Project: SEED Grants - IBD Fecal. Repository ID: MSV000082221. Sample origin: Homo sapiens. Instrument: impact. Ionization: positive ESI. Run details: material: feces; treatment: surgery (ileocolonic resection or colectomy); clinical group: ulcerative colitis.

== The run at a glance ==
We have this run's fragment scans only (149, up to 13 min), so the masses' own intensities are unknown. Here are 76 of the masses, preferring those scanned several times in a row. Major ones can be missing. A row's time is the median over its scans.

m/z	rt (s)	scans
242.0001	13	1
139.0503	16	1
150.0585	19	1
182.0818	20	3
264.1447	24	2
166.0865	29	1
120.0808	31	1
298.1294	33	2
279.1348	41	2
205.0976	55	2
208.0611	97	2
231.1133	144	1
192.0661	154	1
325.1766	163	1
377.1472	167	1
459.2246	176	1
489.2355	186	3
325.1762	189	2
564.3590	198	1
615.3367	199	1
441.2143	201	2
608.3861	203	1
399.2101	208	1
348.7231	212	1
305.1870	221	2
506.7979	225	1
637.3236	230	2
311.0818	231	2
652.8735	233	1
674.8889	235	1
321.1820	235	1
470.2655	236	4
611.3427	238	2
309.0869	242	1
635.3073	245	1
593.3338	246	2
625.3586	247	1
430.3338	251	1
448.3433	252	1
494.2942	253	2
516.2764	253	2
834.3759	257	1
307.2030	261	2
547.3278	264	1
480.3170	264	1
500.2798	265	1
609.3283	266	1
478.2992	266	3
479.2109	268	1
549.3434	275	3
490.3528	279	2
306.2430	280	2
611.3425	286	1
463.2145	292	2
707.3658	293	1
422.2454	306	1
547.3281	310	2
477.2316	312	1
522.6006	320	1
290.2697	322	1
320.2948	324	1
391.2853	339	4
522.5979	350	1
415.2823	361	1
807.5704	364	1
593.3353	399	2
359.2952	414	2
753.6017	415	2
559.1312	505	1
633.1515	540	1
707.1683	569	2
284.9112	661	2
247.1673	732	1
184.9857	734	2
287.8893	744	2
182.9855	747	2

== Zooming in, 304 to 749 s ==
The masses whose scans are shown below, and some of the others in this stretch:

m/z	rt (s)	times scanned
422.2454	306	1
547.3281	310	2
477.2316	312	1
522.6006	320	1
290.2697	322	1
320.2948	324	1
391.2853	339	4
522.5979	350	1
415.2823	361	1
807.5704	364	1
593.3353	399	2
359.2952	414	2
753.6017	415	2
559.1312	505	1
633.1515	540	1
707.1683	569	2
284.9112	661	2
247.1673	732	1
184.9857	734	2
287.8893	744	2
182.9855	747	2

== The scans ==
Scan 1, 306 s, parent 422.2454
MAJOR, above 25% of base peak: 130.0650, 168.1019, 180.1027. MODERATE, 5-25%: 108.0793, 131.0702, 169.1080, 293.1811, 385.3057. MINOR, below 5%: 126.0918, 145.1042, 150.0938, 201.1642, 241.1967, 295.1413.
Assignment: C25H32N3O3+; most likely C25H31N3O3 as [M+H]+. No structure assigned.
Peak assignments:
180.1027 = C10H14NO2+
168.1019 = C9H14NO2+
130.0650 = C9H8N+

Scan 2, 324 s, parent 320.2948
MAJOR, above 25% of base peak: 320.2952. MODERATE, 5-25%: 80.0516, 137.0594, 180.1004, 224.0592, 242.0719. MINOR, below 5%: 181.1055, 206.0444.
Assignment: Ion formula probably C21H38NO+. A better scan would help confirm this.

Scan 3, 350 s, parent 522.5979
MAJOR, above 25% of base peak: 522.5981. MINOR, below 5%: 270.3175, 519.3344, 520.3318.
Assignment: Ion formula probably C36H76N+.

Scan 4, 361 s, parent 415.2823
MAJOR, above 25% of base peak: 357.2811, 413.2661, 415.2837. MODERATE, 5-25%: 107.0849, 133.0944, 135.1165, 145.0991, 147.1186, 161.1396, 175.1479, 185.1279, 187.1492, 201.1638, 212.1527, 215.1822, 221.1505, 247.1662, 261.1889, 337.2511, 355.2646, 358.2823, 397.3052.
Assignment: The ion is C24H40NaO4+.

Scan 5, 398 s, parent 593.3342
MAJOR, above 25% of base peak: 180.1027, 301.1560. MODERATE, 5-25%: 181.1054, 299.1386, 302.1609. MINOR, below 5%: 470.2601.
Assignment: C33H45N4O6+; most likely C33H44N4O6 as [M+H]+. No structure assigned.

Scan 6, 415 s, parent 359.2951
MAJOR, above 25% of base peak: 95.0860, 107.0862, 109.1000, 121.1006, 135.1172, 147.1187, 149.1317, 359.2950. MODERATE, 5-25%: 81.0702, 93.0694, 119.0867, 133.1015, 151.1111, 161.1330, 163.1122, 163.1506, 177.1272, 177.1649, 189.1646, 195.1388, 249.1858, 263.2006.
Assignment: Tentatively Lithocholic acid, CC(CCC(=O)O)C1CCC2C3CCC4CC(O)CCC4(C)C3CCC12C (C24H40O3, [M+H-H2O]+). Class: Steroids and steroid derivatives.
Peak assignments:
359.2950 = C24H39O2+ precursor
263.2006 = C17H27O2+ loss of C7H12
249.1858 = C16H25O2+
195.1388 = C12H19O2+
189.1646 = C14H21+
177.1272 = C12H17O+
163.1122 = C11H15O+
161.1330 = C12H17+
151.1111 = C10H15O+
149.1317 = C11H17+
135.1172 = C10H15+
133.1015 = C10H13+
121.1006 = C9H13+
107.0862 = C8H11+
95.0860 = C7H11+
93.0694 = C7H9+
81.0702 = C6H9+
Ranked candidates for C24H40O3 [M+H-H2O]+:
Lithocholic acid, CC(CCC(=O)O)C1CCC2C3CCC4CC(O)CCC4(C)C3CCC12C 0.60
CC(CCC(=O)O)C1CCC2C3CCC4CCCC(O)C4(C)C3CCC12C 0.04
7alpha-Hydroxy-5beta-cholan-24-oic Acid, CC(CCC(=O)O)C1CCC2C3C(O)CC4CCCCC4(C)C3CCC12C 0.03
something else 0.33

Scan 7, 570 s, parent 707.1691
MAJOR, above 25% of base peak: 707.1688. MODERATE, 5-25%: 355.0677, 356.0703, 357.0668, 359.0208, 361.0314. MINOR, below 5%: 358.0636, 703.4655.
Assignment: Reads as siloxane background ion. A better scan would help confirm this.

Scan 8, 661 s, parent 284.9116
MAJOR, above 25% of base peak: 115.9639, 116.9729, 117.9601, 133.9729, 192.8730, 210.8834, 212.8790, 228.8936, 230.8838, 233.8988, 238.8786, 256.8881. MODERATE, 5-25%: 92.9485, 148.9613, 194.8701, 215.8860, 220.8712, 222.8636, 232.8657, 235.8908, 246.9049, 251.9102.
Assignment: Reads as inorganic or metal-containing ion.

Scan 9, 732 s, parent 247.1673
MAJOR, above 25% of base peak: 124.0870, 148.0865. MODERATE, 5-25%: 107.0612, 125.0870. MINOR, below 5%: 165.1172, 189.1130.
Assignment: Ion formula probably C12H19N6+.
Peak assignments:
148.0865 = C8H10N3+ loss of C4H9N3
124.0870 = C6H10N3+
107.0612 = C6H7N2+

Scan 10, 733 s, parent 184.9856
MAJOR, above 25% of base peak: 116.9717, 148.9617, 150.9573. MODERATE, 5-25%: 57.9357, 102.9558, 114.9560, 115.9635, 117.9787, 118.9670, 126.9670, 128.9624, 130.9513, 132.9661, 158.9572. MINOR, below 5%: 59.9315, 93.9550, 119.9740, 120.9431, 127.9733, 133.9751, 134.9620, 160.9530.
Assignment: Reads as inorganic or metal-containing ion.

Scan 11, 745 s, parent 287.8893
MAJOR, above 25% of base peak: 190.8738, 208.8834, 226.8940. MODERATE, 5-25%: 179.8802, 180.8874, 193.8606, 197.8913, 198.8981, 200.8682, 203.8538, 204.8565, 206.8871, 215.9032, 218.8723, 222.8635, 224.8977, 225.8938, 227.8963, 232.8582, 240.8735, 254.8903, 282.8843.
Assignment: Reads as inorganic or metal-containing ion.

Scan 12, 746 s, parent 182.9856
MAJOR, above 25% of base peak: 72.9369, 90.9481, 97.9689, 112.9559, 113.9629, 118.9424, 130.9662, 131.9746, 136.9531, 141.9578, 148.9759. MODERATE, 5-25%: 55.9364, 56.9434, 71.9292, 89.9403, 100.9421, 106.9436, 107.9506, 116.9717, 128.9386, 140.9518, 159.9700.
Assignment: Reads as inorganic or metal-containing ion.

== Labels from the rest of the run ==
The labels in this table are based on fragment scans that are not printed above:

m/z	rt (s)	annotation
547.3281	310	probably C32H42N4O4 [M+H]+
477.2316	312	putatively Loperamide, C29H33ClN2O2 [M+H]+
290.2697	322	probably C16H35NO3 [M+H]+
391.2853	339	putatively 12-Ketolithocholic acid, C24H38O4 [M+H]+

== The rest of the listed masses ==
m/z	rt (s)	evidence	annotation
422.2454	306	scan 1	probably C25H31N3O3 [M+H]+
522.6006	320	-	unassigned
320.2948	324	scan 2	tentatively C21H38NO+
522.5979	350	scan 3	tentatively C36H76N+
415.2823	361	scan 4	probably C24H40NaO4+
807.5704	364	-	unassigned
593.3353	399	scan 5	probably C33H44N4O6 [M+H]+
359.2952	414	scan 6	tentatively Lithocholic acid, C24H40O3 [M+H-H2O]+
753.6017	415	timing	probably [2M+H]+ of the molecule that gives 359.2952 (tentatively Lithocholic acid)
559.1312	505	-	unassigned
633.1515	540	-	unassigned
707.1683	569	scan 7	probably a siloxane background ion
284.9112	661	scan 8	probably an inorganic or metal-containing ion
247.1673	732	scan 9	tentatively C12H19N6+
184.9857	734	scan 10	probably an inorganic or metal-containing ion
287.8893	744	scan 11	probably an inorganic or metal-containing ion
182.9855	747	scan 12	probably an inorganic or metal-containing ion

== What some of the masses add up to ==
- At 414 s, 2 masses probably come from one molecule, tentatively Lithocholic acid (C24H40O3): 359.2952 [M+H-H2O]+ and 753.6017 [2M+H]+.